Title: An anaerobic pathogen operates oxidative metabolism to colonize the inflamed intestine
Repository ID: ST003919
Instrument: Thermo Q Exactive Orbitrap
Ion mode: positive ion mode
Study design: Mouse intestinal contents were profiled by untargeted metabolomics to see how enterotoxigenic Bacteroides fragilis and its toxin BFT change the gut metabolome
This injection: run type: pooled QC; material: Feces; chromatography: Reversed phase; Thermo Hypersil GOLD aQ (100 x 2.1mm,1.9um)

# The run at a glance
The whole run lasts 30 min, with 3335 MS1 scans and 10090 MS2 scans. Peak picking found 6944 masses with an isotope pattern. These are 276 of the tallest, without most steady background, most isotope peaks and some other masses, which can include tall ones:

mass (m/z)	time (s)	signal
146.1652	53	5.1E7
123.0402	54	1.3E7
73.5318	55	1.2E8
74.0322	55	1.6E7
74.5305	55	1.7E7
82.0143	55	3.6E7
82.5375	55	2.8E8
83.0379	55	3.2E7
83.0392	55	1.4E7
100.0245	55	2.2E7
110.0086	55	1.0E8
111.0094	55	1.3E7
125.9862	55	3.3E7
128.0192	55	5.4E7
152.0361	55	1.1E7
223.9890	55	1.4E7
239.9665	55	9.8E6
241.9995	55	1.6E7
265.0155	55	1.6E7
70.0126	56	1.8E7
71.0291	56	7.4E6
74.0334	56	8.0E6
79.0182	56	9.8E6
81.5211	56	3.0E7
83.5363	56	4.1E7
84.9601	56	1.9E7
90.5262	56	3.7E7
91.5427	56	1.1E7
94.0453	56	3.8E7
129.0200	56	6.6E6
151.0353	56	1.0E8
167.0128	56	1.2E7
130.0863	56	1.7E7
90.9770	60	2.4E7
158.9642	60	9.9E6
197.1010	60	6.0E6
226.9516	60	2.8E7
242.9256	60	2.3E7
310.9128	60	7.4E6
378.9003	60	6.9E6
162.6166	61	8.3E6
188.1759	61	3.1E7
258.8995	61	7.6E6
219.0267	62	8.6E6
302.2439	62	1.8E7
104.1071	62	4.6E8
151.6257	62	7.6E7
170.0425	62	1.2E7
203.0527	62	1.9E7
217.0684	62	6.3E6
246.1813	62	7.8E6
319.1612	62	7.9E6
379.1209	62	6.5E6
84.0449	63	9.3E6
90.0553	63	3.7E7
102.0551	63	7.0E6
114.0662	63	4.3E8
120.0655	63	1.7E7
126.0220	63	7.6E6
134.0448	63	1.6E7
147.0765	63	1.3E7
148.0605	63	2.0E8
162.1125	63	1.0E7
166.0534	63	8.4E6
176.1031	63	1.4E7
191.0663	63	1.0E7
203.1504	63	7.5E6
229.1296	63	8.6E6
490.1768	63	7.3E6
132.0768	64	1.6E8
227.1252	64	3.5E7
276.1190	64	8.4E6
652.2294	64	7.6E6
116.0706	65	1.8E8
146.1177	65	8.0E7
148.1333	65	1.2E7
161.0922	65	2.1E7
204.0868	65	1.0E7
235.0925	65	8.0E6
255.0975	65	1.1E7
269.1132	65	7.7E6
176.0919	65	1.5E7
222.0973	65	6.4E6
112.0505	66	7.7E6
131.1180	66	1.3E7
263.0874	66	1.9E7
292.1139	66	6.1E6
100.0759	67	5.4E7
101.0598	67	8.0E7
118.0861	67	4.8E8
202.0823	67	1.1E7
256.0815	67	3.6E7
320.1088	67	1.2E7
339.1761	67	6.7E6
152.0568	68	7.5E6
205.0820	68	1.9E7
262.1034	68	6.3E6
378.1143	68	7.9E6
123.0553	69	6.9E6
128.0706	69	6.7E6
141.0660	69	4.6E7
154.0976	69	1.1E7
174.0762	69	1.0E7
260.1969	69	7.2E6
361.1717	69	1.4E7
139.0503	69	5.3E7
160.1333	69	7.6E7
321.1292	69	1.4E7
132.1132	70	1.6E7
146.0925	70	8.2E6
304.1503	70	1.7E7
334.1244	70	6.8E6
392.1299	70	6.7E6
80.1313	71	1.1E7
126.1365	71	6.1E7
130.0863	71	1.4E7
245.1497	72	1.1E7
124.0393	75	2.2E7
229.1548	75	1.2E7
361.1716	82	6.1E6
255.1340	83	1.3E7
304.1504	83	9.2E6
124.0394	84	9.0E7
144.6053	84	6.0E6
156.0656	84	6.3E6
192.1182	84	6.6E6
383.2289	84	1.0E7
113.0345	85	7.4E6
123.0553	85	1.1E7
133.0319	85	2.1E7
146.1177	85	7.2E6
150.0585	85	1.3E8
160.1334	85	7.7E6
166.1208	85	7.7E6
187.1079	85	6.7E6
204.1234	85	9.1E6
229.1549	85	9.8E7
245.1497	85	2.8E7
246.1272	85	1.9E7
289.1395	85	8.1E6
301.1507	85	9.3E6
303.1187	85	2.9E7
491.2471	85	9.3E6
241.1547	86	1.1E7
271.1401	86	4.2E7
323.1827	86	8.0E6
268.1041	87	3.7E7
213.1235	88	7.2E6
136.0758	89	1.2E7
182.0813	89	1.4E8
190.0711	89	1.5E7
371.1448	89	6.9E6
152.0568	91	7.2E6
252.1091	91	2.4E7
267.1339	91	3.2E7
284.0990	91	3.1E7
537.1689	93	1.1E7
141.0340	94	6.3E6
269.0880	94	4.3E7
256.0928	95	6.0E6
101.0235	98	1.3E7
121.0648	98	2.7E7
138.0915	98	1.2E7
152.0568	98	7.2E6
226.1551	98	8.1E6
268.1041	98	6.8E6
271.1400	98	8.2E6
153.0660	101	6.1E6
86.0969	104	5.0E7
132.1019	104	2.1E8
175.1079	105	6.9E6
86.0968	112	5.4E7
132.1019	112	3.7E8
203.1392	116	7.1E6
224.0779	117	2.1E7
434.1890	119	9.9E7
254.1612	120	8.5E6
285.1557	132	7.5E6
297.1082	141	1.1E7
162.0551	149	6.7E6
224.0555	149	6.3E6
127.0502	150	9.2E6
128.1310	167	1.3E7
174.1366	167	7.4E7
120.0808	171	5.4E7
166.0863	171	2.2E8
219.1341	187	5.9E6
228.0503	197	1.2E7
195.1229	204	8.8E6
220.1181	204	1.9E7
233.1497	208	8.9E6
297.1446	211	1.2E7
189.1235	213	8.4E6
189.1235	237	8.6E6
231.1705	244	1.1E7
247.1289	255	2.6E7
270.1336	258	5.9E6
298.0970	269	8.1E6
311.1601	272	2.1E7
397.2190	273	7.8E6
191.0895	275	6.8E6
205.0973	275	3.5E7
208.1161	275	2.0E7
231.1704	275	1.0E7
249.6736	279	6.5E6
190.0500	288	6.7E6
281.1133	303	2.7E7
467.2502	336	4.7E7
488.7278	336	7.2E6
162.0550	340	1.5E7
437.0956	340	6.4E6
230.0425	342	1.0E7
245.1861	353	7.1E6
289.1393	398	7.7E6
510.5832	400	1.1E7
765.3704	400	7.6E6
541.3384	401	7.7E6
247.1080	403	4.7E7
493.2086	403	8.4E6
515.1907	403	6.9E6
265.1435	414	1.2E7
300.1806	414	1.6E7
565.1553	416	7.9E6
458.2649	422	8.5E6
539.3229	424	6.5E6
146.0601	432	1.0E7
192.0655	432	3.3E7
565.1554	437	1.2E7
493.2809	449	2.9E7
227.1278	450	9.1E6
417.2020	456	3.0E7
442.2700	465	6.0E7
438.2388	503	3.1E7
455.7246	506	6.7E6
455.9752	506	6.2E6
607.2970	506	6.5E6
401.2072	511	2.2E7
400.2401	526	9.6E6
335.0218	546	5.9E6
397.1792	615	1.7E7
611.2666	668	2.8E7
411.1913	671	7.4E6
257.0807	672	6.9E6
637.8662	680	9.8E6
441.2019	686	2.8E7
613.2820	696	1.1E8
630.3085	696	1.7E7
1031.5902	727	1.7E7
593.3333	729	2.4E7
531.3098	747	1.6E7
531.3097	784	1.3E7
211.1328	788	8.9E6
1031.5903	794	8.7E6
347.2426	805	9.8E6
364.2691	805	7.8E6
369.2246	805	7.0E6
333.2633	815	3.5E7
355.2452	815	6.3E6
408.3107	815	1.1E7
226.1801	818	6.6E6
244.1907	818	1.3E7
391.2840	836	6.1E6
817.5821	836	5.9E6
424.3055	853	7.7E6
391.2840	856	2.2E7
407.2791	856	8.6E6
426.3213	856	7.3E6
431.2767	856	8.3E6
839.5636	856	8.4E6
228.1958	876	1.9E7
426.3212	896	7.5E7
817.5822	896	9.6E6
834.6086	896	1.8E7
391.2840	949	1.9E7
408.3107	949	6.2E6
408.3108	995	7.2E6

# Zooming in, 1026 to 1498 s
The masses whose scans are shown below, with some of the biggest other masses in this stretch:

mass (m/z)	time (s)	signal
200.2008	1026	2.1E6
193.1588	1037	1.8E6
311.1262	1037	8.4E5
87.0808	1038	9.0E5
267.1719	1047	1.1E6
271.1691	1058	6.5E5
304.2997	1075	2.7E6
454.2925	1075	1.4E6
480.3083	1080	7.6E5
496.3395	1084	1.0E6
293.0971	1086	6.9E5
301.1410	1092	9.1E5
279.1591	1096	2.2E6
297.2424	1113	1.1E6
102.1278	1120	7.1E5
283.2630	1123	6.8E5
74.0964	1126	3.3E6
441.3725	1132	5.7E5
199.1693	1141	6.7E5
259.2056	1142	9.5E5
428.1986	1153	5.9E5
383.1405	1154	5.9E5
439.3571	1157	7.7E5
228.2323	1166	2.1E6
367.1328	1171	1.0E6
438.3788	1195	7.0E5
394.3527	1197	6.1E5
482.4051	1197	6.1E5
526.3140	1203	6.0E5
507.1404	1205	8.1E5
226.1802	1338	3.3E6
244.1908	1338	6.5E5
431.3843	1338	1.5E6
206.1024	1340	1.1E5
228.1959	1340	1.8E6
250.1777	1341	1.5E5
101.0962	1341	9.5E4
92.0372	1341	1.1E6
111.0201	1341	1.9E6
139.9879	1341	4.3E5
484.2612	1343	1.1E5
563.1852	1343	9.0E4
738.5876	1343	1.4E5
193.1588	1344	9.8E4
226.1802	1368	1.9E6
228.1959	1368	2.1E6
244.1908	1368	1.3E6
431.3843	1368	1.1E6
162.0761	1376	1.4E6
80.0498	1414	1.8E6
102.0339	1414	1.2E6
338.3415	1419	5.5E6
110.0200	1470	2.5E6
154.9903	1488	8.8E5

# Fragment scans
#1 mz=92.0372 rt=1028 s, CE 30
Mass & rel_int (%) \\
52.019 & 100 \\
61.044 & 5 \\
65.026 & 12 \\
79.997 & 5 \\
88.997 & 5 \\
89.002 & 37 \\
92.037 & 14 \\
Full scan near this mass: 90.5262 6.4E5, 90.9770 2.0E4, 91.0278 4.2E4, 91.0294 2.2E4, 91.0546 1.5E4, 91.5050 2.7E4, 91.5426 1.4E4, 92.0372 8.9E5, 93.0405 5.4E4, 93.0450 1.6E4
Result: Neutral losses: HCN to 65.026. By mass alone: 52.019 C3H2N+.

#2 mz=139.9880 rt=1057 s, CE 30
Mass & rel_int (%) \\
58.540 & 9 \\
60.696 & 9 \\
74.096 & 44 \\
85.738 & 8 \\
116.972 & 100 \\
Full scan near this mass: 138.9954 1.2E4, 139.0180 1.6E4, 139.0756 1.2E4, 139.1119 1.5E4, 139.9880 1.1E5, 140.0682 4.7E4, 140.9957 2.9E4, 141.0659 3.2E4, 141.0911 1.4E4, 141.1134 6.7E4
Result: Likely inorganic or metal-containing ion.

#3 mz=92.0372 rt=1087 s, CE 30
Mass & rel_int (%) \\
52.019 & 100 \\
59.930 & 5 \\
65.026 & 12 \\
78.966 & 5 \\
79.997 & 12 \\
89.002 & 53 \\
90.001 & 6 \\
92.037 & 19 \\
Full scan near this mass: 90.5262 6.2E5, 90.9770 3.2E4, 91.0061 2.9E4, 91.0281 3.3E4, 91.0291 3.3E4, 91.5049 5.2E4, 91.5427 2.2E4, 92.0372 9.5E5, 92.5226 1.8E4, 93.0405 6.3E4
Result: Neutral losses: HCN to 65.026. By mass alone: 52.019 C3H2N+.

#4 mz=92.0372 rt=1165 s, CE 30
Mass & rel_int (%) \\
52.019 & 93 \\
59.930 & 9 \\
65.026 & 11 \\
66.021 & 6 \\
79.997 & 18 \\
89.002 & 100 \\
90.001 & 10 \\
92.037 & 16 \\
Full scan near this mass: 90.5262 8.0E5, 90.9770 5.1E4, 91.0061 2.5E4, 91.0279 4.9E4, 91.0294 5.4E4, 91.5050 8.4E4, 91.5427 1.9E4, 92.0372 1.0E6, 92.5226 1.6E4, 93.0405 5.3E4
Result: Neutral losses: HCN to 65.026. By mass alone: 52.019 C3H2N+.

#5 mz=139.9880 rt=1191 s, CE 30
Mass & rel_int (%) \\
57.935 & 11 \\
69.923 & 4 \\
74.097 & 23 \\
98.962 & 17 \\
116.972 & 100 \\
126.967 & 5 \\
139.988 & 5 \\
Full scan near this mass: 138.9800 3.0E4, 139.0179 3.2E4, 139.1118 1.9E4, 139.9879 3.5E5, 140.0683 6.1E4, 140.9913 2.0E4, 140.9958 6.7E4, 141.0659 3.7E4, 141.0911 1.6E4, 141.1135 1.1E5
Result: Likely inorganic or metal-containing ion. This scan alone may not settle the call.

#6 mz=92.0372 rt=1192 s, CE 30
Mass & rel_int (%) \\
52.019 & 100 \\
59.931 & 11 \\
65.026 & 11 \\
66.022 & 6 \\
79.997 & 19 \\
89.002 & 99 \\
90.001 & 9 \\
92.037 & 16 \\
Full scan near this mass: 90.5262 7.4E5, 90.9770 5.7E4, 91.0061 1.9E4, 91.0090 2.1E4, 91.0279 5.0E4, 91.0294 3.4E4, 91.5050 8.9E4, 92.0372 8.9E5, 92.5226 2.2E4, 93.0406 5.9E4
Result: Neutral losses: HCN to 65.026. By mass alone: 52.019 C3H2N+.

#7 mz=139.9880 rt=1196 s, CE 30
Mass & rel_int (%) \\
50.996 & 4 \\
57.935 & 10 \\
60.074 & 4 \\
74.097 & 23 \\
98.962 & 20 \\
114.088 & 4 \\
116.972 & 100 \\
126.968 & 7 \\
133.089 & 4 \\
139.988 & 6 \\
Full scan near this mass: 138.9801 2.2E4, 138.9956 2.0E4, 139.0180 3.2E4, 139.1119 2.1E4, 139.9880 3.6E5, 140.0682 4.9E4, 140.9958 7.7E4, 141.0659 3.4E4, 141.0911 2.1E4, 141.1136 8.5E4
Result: Likely inorganic or metal-containing ion. This scan alone may not settle the call.

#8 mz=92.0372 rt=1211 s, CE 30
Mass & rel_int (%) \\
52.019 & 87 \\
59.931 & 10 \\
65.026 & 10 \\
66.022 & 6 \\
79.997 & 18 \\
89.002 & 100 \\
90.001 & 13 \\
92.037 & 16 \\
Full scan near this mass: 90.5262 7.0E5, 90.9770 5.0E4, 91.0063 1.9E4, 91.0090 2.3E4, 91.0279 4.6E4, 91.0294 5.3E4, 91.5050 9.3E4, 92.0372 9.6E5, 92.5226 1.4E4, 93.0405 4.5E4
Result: Neutral losses: HCN to 65.026. By mass alone: 52.019 C3H2N+.

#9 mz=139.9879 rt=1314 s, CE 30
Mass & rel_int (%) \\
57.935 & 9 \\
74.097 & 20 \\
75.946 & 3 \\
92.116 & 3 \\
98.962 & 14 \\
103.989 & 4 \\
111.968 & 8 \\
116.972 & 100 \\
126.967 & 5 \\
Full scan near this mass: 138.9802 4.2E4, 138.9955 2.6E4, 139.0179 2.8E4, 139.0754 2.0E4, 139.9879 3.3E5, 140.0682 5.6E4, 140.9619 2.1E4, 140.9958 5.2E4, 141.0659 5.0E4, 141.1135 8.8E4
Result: Likely inorganic or metal-containing ion.

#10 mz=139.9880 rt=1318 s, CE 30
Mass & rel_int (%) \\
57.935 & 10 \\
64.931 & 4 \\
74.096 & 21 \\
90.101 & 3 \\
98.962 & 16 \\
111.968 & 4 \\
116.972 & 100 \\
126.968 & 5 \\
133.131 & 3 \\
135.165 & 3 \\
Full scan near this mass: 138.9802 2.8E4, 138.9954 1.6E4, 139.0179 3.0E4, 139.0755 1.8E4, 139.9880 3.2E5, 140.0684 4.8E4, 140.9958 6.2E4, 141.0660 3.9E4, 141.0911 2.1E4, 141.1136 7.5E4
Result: Likely inorganic or metal-containing ion. This scan alone may not settle the call.

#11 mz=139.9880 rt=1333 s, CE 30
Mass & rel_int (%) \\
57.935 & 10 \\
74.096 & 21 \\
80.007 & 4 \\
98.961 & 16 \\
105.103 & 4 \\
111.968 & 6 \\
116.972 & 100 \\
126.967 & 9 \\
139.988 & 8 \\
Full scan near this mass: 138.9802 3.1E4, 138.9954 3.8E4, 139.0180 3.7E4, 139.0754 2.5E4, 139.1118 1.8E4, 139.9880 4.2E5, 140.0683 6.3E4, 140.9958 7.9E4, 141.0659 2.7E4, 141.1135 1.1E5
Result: Likely nickel adduct ion: NiC4H6N2+.

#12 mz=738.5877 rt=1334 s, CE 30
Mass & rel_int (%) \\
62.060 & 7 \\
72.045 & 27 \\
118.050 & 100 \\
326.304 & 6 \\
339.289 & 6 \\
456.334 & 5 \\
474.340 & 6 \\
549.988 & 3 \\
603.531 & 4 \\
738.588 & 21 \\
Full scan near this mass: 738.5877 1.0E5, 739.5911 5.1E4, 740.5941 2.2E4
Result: By mass alone: 118.050 C4H8NO3+, 72.045 C3H6NO+, 62.060 C2H8NO+.

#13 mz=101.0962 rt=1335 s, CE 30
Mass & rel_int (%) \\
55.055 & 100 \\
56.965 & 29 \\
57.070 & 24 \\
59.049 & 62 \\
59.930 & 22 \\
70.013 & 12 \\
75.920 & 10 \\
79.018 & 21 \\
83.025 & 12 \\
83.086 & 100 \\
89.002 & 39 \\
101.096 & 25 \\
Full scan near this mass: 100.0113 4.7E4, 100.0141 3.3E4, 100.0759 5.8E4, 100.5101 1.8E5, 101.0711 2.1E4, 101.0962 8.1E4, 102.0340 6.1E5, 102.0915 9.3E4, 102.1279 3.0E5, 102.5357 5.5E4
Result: Ion C6H13O+, likely [M+H]+ of C6H12O; structure open. The spectrum may be mixed.
Chance of each structure for C6H12O [M+H]+:
  0.34 Methyl isobutyl ketone, CC(=O)CC(C)C
  0.03 3-Hexen-1-ol, CCC=CCCO
  0.03 Ethyl isopropyl ketone, CCC(=O)C(C)C
  0.60 other
Peaks:
  m/z 101.096 C6H13O+ (precursor)
  m/z 83.086 C6H11+ loss of H2O
  m/z 59.049 C3H7O+ loss of C3H6
  m/z 57.070 C4H9+ loss of C2H4O
  m/z 55.055 C4H7+ loss of C2H6O

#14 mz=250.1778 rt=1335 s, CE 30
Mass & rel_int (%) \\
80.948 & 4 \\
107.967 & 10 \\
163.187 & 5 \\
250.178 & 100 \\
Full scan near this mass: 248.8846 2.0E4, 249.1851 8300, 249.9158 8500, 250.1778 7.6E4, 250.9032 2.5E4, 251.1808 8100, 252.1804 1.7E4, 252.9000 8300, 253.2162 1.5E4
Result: Composition C13H25NNaO2+; not identified further. This ion alone may not settle the call.

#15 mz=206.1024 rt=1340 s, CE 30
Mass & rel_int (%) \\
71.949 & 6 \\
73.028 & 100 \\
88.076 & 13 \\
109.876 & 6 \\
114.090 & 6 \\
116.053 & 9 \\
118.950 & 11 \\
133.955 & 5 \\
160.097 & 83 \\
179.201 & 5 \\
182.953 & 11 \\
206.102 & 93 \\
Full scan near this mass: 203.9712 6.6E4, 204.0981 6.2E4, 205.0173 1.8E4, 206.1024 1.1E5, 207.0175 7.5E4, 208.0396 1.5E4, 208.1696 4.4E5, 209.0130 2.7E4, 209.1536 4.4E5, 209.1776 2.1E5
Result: Ion C8H16NO5+, likely [M+H]+ of C8H15NO5; structure open. Class: Carboxylic acids and derivatives.
Chance of each structure for C8H15NO5 [M+H]+:
  0.12 O=COCCN(CCO)CCOC=O (in silico)
  0.88 other
Peaks:
  m/z 206.102 C8H16NO5+ (precursor)
  m/z 160.097 C7H14NO3+ loss of CH2O2
  m/z 88.076 C4H10NO+
  m/z 73.028 C3H5O2+

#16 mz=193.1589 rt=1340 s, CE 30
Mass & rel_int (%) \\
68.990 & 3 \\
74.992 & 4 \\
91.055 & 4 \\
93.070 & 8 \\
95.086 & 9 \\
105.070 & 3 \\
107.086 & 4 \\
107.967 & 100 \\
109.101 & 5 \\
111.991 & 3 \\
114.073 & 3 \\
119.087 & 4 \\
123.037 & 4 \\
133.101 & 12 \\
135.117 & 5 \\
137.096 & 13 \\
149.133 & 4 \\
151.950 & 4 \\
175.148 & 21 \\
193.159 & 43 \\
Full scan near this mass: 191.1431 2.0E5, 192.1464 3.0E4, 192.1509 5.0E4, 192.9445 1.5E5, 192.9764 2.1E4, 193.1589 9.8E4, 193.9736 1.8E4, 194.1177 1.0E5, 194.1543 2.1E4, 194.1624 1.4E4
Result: Ion C13H21O+, likely [M+H]+ of C13H20O; structure open. Much of the strong signal is not assigned to this ion. The spectrum may be mixed.

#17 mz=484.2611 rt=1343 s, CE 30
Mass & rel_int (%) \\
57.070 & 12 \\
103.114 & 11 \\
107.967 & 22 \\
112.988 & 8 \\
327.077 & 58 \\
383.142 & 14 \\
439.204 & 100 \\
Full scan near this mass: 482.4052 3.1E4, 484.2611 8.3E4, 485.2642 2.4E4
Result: Neutral losses: C2H7N to 439.204. Tentative formulas, best first: C28H39NO4P+, score 0.72. The first would be C28H38NO4P as [M+H]+. Assuming C28H39NO4P+: assigned product ions: 439.204 C26H32O4P+, 383.142 C22H24O4P+, 327.077 C18H16O4P+, 57.070 C4H9+.

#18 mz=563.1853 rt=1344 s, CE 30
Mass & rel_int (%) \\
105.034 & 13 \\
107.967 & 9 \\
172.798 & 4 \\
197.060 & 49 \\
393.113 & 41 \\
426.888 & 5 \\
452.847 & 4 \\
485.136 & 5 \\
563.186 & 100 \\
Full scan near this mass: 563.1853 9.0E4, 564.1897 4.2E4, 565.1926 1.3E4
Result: Ion C38H27O5+, likely [M+H]+ of C38H26O5; structure open.
Chance of each structure for C38H26O5 [M+H]+:
  0.43 O=C(c1ccc(Oc2ccccc2)cc1)c1ccc(Oc2ccc(C(=O)c3ccc(Oc4ccccc4)cc3)cc2)cc1
  0.11 O=C(c1ccc(Oc2ccc(C(=O)c3cccc(Oc4ccccc4)c3)cc2)cc1)c1cccc(Oc2ccccc2)c1
  0.06 9-[4-[4-(9-hydroxyxanthen-9-yl)phenoxy]phenyl]xanthen-9-ol, OC1(c2ccc(Oc3ccc(C4(O)c5ccccc5Oc5ccccc54)cc3)cc2)c2ccccc2Oc2ccccc21
  0.04 O=C(c1ccccc1)c1ccc(Oc2ccc(Oc3ccc(Oc4ccc(C(=O)c5ccccc5)cc4)cc3)cc2)cc1
  0.36 other
Peaks:
  m/z 563.186 C38H27O5+ (precursor)
  m/z 393.113 C26H17O4+
  m/z 197.060 C13H9O2+
  m/z 105.034 C7H5O+

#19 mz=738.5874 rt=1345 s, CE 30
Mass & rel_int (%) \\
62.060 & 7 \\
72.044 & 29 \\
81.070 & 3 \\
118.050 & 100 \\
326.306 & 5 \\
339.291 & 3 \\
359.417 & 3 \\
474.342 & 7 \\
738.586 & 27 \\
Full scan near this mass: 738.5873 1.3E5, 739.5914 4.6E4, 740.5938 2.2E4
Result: Tentative formulas, best first: C43H80NO8+, score 0.87. The first would be C43H79NO8 as [M+H]+. Assuming C43H80NO8+: assigned product ions: 474.342 C25H48NO7+, 326.306 C20H40NO2+, 118.050 C4H8NO3+, 72.044 C3H6NO+, 62.060 C2H8NO+.

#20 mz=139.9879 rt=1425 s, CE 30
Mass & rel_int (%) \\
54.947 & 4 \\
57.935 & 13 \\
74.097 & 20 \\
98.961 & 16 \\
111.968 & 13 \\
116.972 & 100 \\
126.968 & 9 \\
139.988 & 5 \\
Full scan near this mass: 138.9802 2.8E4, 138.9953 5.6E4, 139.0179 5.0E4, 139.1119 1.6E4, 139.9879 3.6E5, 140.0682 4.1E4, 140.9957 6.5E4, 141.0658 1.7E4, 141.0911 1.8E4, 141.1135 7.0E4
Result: Likely inorganic or metal-containing ion. This scan alone may not settle the call.

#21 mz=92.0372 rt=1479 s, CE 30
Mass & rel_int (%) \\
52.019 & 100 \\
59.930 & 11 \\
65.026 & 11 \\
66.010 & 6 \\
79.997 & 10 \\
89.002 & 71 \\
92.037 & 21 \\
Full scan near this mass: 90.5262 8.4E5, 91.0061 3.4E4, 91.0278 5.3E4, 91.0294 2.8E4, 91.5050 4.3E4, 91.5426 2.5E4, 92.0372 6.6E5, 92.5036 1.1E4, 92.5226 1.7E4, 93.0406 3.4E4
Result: Neutral losses: HCN to 65.026. By mass alone: 52.019 C3H2N+.

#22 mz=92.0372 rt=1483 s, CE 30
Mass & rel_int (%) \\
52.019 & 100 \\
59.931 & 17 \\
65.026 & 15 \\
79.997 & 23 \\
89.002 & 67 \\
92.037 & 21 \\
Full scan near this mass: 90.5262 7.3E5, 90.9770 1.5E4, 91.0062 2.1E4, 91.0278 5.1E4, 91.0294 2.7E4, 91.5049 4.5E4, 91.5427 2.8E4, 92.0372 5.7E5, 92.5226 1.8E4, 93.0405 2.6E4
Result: Neutral losses: HCN to 65.026. By mass alone: 52.019 C3H2N+.

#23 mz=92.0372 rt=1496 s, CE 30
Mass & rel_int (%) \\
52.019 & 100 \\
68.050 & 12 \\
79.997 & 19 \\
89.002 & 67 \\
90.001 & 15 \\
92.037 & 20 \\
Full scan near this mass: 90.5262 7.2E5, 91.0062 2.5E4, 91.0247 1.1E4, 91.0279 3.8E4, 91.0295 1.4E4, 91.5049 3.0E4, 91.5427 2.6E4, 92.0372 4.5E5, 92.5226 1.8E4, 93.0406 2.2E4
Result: By mass alone: 52.019 C3H2N+.

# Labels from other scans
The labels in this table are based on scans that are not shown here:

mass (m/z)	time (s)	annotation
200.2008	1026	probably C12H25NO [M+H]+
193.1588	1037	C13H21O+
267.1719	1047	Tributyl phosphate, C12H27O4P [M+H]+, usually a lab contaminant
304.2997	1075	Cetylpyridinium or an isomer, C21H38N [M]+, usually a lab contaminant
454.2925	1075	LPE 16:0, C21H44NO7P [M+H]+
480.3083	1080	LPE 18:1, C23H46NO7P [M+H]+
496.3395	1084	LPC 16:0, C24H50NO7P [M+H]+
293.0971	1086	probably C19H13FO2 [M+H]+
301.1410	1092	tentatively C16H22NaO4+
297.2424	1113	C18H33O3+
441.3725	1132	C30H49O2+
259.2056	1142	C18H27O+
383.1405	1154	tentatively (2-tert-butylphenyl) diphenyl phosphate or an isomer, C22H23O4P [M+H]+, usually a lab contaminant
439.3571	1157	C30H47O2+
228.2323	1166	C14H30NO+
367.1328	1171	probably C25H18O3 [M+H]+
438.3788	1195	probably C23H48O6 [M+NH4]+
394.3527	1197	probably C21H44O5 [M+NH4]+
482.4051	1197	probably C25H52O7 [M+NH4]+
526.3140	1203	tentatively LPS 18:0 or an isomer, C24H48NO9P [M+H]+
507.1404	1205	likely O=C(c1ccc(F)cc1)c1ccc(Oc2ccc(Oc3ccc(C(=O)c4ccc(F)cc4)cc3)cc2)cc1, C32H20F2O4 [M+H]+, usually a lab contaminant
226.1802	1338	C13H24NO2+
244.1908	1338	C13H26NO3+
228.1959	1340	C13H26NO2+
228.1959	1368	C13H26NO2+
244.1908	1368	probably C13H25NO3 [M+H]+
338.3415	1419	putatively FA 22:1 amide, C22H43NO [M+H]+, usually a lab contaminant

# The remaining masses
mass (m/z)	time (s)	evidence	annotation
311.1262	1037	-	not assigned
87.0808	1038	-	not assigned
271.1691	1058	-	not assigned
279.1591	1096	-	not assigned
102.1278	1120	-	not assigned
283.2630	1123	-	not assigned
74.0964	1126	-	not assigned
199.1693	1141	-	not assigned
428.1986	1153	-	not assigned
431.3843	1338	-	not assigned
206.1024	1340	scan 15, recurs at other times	probably C8H15NO5 [M+H]+ (perhaps background, or a peak's tail)
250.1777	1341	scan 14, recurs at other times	probably C13H25NNaO2+ (perhaps background, or a peak's tail)
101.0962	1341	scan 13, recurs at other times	probably C6H12O [M+H]+ (the spectrum may be mixed) (perhaps background, or a peak's tail)
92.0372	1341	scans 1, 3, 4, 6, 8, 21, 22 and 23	not assigned
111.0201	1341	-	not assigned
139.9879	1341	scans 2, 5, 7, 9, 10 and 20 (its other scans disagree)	probably an inorganic or metal-containing ion
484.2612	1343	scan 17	not assigned
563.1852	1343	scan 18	probably C38H26O5 [M+H]+
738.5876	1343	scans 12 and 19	not assigned
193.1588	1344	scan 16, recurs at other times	probably C13H20O [M+H]+ (the spectrum may be mixed) (perhaps background, or a peak's tail)
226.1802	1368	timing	probably [M+H-H2O]+ of the molecule that gives 244.1908 (C13H25NO3)
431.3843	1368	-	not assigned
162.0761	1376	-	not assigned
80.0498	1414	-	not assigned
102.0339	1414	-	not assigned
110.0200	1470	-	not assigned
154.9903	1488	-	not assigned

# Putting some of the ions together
- At 1368 s, 2 masses probably come from one molecule, C13H25NO3: 244.1908 [M+H]+ and 226.1802 [M+H-H2O]+.